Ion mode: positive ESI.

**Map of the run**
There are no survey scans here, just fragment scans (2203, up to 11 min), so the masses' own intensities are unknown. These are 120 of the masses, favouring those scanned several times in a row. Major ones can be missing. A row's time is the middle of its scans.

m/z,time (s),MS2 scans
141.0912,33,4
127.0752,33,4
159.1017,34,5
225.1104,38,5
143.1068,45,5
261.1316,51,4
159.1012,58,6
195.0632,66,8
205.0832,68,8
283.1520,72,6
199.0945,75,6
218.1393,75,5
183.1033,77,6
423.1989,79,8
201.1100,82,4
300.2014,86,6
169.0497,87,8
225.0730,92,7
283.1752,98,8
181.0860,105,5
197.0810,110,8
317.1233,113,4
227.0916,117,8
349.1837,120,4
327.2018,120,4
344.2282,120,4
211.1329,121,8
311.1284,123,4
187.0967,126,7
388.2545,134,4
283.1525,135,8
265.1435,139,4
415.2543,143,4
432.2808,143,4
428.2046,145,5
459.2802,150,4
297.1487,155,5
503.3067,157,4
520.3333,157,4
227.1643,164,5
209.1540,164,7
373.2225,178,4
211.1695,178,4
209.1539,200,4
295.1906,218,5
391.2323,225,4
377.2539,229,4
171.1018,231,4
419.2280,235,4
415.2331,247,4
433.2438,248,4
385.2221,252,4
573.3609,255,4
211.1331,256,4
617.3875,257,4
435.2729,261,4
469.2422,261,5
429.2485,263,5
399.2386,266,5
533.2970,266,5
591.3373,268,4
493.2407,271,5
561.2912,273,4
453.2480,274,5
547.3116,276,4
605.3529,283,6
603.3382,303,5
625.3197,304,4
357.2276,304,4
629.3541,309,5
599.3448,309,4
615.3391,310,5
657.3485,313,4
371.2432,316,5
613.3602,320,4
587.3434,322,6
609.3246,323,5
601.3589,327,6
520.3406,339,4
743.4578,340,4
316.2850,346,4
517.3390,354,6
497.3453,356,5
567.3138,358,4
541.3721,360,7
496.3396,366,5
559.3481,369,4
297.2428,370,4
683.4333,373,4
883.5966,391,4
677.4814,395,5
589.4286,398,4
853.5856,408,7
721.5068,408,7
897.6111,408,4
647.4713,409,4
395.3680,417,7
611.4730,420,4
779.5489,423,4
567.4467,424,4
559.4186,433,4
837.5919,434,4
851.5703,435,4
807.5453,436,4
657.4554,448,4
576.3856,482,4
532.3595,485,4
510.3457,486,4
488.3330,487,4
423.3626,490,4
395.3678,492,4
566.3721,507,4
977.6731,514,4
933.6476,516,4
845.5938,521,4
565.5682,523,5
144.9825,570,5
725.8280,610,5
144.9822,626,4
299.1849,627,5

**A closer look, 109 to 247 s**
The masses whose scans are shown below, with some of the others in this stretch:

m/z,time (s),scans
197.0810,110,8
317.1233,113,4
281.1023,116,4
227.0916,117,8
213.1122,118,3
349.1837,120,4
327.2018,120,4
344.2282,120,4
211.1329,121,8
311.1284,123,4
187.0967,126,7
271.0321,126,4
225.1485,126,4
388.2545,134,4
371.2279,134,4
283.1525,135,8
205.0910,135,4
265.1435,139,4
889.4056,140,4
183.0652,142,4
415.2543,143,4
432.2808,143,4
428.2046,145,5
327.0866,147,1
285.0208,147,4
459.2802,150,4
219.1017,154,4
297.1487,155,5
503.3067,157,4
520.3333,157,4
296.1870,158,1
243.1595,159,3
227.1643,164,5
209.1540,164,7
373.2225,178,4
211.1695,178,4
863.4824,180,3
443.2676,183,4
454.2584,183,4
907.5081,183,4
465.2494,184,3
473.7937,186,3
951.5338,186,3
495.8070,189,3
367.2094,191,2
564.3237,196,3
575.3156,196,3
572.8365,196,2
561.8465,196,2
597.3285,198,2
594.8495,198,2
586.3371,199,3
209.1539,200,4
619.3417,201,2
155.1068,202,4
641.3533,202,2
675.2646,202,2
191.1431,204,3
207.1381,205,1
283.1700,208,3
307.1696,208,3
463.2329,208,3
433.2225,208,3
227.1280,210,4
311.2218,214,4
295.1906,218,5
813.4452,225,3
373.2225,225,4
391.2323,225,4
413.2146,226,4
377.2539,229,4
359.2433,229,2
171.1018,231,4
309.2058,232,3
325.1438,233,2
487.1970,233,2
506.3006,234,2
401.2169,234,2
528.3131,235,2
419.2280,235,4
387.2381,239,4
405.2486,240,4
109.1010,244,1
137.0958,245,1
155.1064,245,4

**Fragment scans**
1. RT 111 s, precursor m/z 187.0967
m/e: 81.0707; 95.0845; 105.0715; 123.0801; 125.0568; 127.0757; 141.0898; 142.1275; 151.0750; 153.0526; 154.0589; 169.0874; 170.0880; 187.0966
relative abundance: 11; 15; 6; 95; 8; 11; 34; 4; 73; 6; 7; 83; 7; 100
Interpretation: C9H15O4+; most likely C9H14O4 as [M+H]+. No structure assigned. A better scan would help confirm this.
Peaks:
  m/z 81.0707 C6H9+
  m/z 95.0845 C7H11+ loss of C2H4O4
  m/z 123.0801 C8H11O+ loss of CH2O2 + H2O
  m/z 127.0757 C7H11O2+ loss of C2H4O2
  m/z 141.0898 C8H13O2+ loss of CH2O2
  m/z 151.0750 C9H11O2+ loss of 2 H2O
  m/z 187.0966 C9H15O4+ precursor

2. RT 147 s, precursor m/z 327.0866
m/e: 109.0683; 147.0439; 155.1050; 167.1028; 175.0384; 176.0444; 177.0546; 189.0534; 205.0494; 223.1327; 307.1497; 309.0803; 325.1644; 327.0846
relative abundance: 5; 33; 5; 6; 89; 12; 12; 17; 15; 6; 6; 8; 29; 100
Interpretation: The ion is C18H15O6+.
Peaks:
  m/z 147.0439 C9H7O2+
  m/z 175.0384 C10H7O3+
  m/z 177.0546 C10H9O3+
  m/z 189.0534 C11H9O3+
  m/z 205.0494 C11H9O4+
  m/z 327.0846 C18H15O6+ precursor

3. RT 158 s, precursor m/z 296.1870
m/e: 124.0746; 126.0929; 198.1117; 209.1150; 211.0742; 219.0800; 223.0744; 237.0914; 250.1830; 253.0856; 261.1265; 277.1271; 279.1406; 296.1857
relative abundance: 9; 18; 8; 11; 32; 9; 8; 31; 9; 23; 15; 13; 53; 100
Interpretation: The ion is C16H26NO4+. A better scan would help confirm this. Much of the strong signal is not assigned to this ion.

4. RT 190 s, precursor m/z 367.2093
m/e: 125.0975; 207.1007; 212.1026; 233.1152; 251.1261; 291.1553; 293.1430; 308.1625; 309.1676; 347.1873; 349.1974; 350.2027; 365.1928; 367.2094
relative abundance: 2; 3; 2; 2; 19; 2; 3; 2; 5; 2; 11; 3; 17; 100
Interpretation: The ion is C18H32NaO6+.
Peaks:
  m/z 233.1152 C12H18NaO3+
  m/z 251.1261 C12H20NaO4+
  m/z 291.1553 C15H24NaO4+ loss of C3H8O2
  m/z 309.1676 C15H26NaO5+ loss of C3H6O
  m/z 349.1974 C18H30NaO5+ loss of H2O
  m/z 367.2094 C18H32NaO6+ precursor

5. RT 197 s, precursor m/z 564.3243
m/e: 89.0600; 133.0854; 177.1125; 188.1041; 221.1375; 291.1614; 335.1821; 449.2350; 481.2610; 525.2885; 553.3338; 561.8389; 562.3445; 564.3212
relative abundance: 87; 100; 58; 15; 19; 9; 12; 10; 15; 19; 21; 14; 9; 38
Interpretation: Small ions: 89.0600 C4H9O2+.

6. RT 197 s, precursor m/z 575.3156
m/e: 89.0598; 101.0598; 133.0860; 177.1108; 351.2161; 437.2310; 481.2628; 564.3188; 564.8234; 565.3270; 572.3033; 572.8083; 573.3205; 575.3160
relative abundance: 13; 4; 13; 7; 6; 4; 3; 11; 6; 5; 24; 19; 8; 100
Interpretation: Small ions: 133.0860 C6H13O3+, 101.0598 C5H9O2+, 89.0598 C4H9O2+.

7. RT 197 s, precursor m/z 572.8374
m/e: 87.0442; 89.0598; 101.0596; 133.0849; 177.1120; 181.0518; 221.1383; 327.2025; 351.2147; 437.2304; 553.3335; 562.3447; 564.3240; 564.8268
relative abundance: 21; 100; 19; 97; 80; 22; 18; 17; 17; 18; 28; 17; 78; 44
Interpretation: Small ions: 101.0596 C5H9O2+, 89.0598 C4H9O2+, 87.0442 C4H7O2+.

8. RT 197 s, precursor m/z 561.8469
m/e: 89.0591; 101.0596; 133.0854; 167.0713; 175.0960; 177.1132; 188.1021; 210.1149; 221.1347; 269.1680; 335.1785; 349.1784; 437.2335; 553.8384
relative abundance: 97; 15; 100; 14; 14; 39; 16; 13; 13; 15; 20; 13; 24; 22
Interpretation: Small ions: 101.0596 C5H9O2+, 89.0591 C4H9O2+.

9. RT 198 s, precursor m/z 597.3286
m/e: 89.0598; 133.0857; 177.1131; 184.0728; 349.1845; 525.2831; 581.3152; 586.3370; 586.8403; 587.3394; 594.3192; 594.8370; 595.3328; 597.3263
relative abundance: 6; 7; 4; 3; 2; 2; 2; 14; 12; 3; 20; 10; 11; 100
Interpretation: Small ions: 133.0857 C6H13O3+, 89.0598 C4H9O2+.

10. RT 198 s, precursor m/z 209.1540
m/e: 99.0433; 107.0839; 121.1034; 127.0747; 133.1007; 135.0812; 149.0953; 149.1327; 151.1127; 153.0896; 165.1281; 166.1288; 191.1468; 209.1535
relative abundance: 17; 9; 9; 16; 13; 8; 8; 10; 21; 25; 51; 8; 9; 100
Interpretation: C13H21O2+; most likely C13H20O2 as [M+H]+. No structure assigned. A better scan would help confirm this.
Peaks:
  m/z 99.0433 C5H7O2+
  m/z 127.0747 C7H11O2+ loss of C6H10
  m/z 133.1007 C10H13+ loss of C3H8O2
  m/z 135.0812 C9H11O+ loss of C4H10O
  m/z 149.0953 C10H13O+ loss of C3H8O
  m/z 149.1327 C11H17+ loss of C2H4O2
  m/z 165.1281 C11H17O+ loss of C2H4O
  m/z 209.1535 C13H21O2+ precursor

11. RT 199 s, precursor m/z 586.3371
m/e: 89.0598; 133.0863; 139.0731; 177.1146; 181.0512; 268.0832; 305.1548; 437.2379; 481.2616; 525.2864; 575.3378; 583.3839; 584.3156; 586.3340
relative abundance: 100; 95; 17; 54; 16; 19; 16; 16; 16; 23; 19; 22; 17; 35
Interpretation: Small ions: 133.0863 C6H13O3+, 89.0598 C4H9O2+.

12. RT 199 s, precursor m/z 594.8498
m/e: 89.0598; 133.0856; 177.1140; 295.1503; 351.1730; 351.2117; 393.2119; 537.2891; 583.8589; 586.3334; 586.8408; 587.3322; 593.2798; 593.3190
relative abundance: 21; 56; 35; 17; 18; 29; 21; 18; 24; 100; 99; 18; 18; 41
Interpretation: Small ions: 133.0856 C6H13O3+, 89.0598 C4H9O2+.

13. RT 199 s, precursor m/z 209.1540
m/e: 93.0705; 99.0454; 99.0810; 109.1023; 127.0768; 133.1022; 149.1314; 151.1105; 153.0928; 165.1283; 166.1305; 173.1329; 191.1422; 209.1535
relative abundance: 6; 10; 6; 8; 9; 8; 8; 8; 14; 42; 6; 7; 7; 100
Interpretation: The ion is C13H21O2+. A better scan would help confirm this.

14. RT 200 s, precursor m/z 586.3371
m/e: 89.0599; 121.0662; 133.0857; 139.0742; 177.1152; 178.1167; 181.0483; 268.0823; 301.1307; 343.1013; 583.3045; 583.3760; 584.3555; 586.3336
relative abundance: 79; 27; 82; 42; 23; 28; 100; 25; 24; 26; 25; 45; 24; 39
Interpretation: Small ions: 133.0857 C6H13O3+, 89.0599 C4H9O2+.

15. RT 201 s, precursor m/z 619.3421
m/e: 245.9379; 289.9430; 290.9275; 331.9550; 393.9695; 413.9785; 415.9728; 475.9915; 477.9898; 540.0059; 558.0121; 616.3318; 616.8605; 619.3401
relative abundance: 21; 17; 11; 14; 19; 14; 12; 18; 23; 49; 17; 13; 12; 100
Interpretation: Unassigned.

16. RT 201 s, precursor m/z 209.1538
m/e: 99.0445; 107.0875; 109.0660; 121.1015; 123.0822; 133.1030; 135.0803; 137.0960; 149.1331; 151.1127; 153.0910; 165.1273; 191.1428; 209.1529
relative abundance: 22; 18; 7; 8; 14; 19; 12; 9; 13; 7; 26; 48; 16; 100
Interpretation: The ion is C13H21O2+. A better scan would help confirm this.
Peaks:
  m/z 99.0445 C5H7O2+
  m/z 121.1015 C9H13+ loss of C4H8O2
  m/z 135.0803 C9H11O+ loss of C4H10O
  m/z 137.0960 C9H13O+ loss of C4H8O
  m/z 149.1331 C11H17+ loss of C2H4O2
  m/z 153.0910 C9H13O2+ loss of C4H8
  m/z 165.1273 C11H17O+ loss of C2H4O
  m/z 191.1428 C13H19O+ loss of H2O
  m/z 209.1529 C13H21O2+ precursor

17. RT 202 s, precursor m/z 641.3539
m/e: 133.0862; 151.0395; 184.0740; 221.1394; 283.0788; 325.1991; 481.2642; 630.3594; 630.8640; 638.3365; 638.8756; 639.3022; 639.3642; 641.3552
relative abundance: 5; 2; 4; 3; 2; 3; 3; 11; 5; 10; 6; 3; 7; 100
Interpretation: Small ions: 133.0862 C6H13O3+.

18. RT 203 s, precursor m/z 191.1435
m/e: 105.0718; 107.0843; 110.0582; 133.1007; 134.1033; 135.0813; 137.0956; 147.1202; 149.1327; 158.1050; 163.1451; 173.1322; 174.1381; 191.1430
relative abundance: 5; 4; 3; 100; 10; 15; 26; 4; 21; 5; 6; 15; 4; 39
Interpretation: Appears at about the same time as scan 10, and the two masses fit one molecule, C13H20O2, as [M+H]+ there and [M+H-H2O]+ here. That would make the ion C13H19O+.
Peaks:
  m/z 133.1007 C10H13+ loss of C3H6O
  m/z 137.0956 C9H13O+ loss of C4H6
  m/z 149.1327 C11H17+ loss of C2H2O
  m/z 173.1322 C13H17+ loss of H2O
  m/z 191.1430 C13H19O+ precursor

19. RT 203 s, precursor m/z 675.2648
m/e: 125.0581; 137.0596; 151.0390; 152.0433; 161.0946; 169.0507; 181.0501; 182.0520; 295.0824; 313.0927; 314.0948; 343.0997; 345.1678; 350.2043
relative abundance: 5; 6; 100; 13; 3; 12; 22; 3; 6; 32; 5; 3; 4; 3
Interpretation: Ion formula probably C34H43O14+. A better scan would help confirm this.
Structure candidates for C34H42O14 [M+H]+, most likely first:
  COc1cc(CC(CO)C(CO)Cc2ccc(OC3OC(COC(=O)c4ccc(O)c(OC)c4)C(O)C(O)C3O)c(OC)c2)ccc1O 15%
  something else 85%
Peaks:
  m/z 137.0596 C8H9O2+
  m/z 151.0390 C8H7O3+
  m/z 181.0501 C9H9O4+
  m/z 313.0927 C14H17O8+
  m/z 345.1678 C20H25O5+

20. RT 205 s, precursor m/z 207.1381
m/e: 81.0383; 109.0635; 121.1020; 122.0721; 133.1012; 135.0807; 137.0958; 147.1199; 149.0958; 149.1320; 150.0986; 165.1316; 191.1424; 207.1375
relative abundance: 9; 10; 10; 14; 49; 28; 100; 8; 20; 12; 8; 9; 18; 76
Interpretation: The ion is C13H19O2+.
Peaks:
  m/z 122.0721 C8H10O+•
  m/z 133.1012 C10H13+ loss of C3H6O2
  m/z 135.0807 C9H11O+ loss of C4H8O
  m/z 137.0958 C9H13O+ loss of C4H6O
  m/z 149.0958 C10H13O+ loss of C3H6O
  m/z 149.1320 C11H17+ loss of C2H2O2
  m/z 207.1375 C13H19O2+ precursor

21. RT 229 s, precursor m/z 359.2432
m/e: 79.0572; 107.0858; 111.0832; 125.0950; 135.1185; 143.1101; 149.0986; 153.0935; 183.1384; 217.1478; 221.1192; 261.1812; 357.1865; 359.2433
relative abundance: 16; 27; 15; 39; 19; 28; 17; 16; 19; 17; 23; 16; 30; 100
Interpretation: Ion formula probably C19H35O6+. Another ion of the same compound would help confirm this. Much of the strong signal is not assigned to this ion.

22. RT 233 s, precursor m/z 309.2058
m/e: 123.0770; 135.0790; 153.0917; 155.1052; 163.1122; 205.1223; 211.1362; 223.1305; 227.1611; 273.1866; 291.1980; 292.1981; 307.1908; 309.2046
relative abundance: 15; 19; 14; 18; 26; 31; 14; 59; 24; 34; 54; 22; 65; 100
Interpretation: Ion formula probably C18H29O4+.

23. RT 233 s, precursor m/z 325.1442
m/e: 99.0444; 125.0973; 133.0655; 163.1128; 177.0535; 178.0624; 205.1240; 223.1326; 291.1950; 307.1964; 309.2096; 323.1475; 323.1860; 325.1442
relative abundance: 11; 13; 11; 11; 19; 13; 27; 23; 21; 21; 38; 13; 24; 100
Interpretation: Ion formula probably C20H21O4+. A better scan would help confirm this.

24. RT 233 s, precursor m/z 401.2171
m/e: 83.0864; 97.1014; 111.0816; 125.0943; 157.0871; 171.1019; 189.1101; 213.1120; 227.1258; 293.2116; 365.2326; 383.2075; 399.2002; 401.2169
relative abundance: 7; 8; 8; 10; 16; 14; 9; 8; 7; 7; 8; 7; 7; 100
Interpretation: Ion formula probably C20H33O8+.

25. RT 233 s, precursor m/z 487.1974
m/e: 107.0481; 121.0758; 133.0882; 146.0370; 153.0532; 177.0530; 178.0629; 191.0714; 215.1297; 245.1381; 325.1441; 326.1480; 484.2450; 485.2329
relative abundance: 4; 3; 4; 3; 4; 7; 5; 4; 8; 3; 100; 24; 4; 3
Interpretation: Ion formula probably C26H31O9+. A better scan would help confirm this.
Peaks:
  m/z 325.1441 C20H21O4+

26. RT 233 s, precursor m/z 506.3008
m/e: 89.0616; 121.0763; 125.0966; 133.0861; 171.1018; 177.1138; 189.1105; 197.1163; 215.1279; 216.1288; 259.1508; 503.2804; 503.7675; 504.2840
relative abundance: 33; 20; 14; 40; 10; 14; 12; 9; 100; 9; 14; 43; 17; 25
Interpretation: Small ions: 171.1018 C9H15O3+, 133.0861 C6H13O3+, 125.0966 C8H13O+, 121.0763 C7H9N2+.

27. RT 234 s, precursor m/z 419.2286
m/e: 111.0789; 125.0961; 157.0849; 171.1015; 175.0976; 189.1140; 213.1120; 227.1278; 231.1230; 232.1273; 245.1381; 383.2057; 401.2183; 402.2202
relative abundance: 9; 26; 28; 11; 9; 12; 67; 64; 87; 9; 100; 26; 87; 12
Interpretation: Ion formula probably C20H35O9+.
Peaks:
  m/z 125.0961 C8H13O+
  m/z 157.0849 C8H13O3+
  m/z 171.1015 C9H15O3+
  m/z 213.1120 C11H17O4+
  m/z 227.1278 C12H19O4+
  m/z 231.1230 C11H19O5+
  m/z 245.1381 C12H21O5+
  m/z 383.2057 C20H31O7+ loss of 2 H2O

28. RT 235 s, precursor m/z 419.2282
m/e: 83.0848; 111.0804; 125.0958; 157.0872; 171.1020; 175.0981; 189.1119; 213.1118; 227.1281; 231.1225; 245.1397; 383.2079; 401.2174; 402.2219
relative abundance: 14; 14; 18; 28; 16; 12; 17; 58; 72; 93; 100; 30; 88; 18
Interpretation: The ion is C20H35O9+.
Peaks:
  m/z 83.0848 C6H11+
  m/z 111.0804 C7H11O+
  m/z 125.0958 C8H13O+
  m/z 171.1020 C9H15O3+
  m/z 189.1119 C9H17O4+
  m/z 213.1118 C11H17O4+
  m/z 227.1281 C12H19O4+
  m/z 231.1225 C11H19O5+
  m/z 401.2174 C20H33O8+ loss of H2O

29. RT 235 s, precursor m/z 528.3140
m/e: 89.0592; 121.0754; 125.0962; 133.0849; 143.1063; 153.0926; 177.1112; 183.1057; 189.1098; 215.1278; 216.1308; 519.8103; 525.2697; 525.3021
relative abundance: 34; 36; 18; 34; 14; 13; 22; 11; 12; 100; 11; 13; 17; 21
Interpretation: Small ions: 143.1063 C8H15O2+, 125.0962 C8H13O+, 121.0754 C7H9N2+, 89.0592 C4H9O2+.

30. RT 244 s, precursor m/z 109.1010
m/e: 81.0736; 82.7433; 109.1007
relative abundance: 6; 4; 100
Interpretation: The ion is C8H13+. May be an in-source fragment.

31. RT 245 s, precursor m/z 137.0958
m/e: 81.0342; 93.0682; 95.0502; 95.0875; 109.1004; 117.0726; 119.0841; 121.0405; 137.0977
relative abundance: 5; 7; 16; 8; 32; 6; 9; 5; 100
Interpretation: Precursor loses H2O to 119.0841, CO to 109.1004, C4H8 to 81.0342. Small ions: 109.1004 C8H13+.

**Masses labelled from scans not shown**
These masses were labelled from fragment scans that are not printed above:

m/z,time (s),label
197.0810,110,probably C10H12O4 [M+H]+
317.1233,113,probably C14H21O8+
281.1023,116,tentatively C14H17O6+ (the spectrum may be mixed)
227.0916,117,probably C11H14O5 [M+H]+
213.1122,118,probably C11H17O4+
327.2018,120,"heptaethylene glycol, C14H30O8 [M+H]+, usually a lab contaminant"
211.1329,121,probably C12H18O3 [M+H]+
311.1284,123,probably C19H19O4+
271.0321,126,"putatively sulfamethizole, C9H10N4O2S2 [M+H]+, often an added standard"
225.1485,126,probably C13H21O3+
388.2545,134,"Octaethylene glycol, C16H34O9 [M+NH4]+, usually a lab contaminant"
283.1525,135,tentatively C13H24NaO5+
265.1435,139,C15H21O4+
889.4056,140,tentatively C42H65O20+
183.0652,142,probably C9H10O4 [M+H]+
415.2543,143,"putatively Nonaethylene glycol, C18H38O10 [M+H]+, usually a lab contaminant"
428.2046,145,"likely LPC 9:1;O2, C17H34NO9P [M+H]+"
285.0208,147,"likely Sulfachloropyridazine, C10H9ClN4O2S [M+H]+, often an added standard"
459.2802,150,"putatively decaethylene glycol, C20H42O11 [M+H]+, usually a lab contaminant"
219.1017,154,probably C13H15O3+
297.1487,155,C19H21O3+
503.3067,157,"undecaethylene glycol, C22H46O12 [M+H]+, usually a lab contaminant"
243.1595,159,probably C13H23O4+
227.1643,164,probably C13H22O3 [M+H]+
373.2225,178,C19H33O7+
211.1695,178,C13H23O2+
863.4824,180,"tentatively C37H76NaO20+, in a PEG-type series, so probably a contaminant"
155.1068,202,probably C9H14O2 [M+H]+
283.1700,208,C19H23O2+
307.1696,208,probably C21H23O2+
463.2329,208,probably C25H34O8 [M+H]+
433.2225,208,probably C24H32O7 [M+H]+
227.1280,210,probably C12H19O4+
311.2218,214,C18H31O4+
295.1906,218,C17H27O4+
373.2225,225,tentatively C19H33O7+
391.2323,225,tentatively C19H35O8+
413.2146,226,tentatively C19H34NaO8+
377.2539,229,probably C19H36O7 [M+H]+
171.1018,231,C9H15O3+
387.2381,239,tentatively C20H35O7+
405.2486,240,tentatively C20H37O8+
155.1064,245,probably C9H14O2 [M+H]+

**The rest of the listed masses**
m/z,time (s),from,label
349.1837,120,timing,"probably [M+Na]+ of the molecule that gives 327.2018 (heptaethylene glycol), usually a lab contaminant"
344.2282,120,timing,"probably [M+NH4]+ of the molecule that gives 327.2018 (heptaethylene glycol), usually a lab contaminant"
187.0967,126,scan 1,probably C9H14O4 [M+H]+
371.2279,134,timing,"probably [M+H]+ of the molecule that gives 388.2545 (Octaethylene glycol), usually a lab contaminant"
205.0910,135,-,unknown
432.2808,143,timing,"probably [M+NH4]+ of the molecule that gives 415.2543 (putatively Nonaethylene glycol), usually a lab contaminant"
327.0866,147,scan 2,C18H15O6+
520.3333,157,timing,"probably [M+NH4]+ of the molecule that gives 503.3067 (undecaethylene glycol), usually a lab contaminant"
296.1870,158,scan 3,probably C16H26NO4+ (the spectrum may be mixed)
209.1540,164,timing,probably [M+H-H2O]+ of the molecule that gives 227.1643 (C13H22O3)
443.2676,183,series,"probably an ethoxylated polymer, in a series with steps of C2H4O"
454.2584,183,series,"probably an ethoxylated polymer, in a series with steps of C2H4O"
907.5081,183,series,"probably an ethoxylated polymer, in a series with steps of C2H4O"
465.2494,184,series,"probably an ethoxylated polymer, in a series with steps of C2H4O"
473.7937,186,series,"probably an ethoxylated polymer, in a series with steps of C2H4O"
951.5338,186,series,"probably an ethoxylated polymer, in a series with steps of C2H4O"
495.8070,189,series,"probably an ethoxylated polymer, in a series with steps of C2H4O"
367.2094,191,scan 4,C18H32NaO6+
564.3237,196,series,"probably an ethoxylated polymer, in a series with steps of C2H4O"
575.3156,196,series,"probably an ethoxylated polymer, in a series with steps of C2H4O"
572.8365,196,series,"probably an ethoxylated polymer, in a series with steps of C2H4O"
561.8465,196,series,"probably an ethoxylated polymer, in a series with steps of C2H4O"
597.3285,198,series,"probably an ethoxylated polymer, in a series with steps of C2H4O"
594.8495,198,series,"probably an ethoxylated polymer, in a series with steps of C2H4O"
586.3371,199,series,"probably an ethoxylated polymer, in a series with steps of C2H4O"
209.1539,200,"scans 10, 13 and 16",probably C13H20O2 [M+H]+
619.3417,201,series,"probably an ethoxylated polymer, in a series with steps of C2H4O"
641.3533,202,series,"probably an ethoxylated polymer, in a series with steps of C2H4O"
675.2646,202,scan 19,tentatively C34H43O14+
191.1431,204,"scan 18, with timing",probably [M+H-H2O]+ of the molecule that gives 209.1539 (C13H20O2)
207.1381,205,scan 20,C13H19O2+
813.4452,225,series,"probably an ethoxylated polymer, in a series with steps of C2H4O"
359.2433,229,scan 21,tentatively C19H35O6+ (the spectrum may be mixed)
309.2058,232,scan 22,tentatively C18H29O4+
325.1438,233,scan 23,tentatively C20H21O4+
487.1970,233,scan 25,tentatively C26H31O9+
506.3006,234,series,"probably an ethoxylated polymer, in a series with steps of C2H4O"
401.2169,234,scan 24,tentatively C20H33O8+
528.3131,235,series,"probably an ethoxylated polymer, in a series with steps of C2H4O"
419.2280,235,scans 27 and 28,tentatively C20H35O9+
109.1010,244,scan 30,probably C8H13+
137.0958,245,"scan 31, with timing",probably [M+H-H2O]+ of the molecule that gives 155.1064 (C9H14O2)

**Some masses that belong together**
- At 120 s, 3 masses probably come from one molecule, heptaethylene glycol (C14H30O8), usually a lab contaminant: 327.2018 [M+H]+, 349.1837 [M+Na]+ and 344.2282 [M+NH4]+.
- At 134 s, 2 masses probably come from one molecule, Octaethylene glycol (C16H34O9), usually a lab contaminant: 388.2545 [M+NH4]+ and 371.2279 [M+H]+.
- At 143 s, 2 masses probably come from one molecule, putatively Nonaethylene glycol (C18H38O10), usually a lab contaminant: 415.2543 [M+H]+ and 432.2808 [M+NH4]+.
- At 157 s, 2 masses probably come from one molecule, undecaethylene glycol (C22H46O12), usually a lab contaminant: 503.3067 [M+H]+ and 520.3333 [M+NH4]+.
- At 164 s, 2 masses probably come from one molecule, C13H22O3: 227.1643 [M+H]+ and 209.1540 [M+H-H2O]+.
- At 200 s, 2 masses probably come from one molecule, C13H20O2: 209.1539 [M+H]+ and 191.1431 [M+H-H2O]+.
- At 245 s, 2 masses probably come from one molecule, C9H14O2: 155.1064 [M+H]+ and 137.0958 [M+H-H2O]+.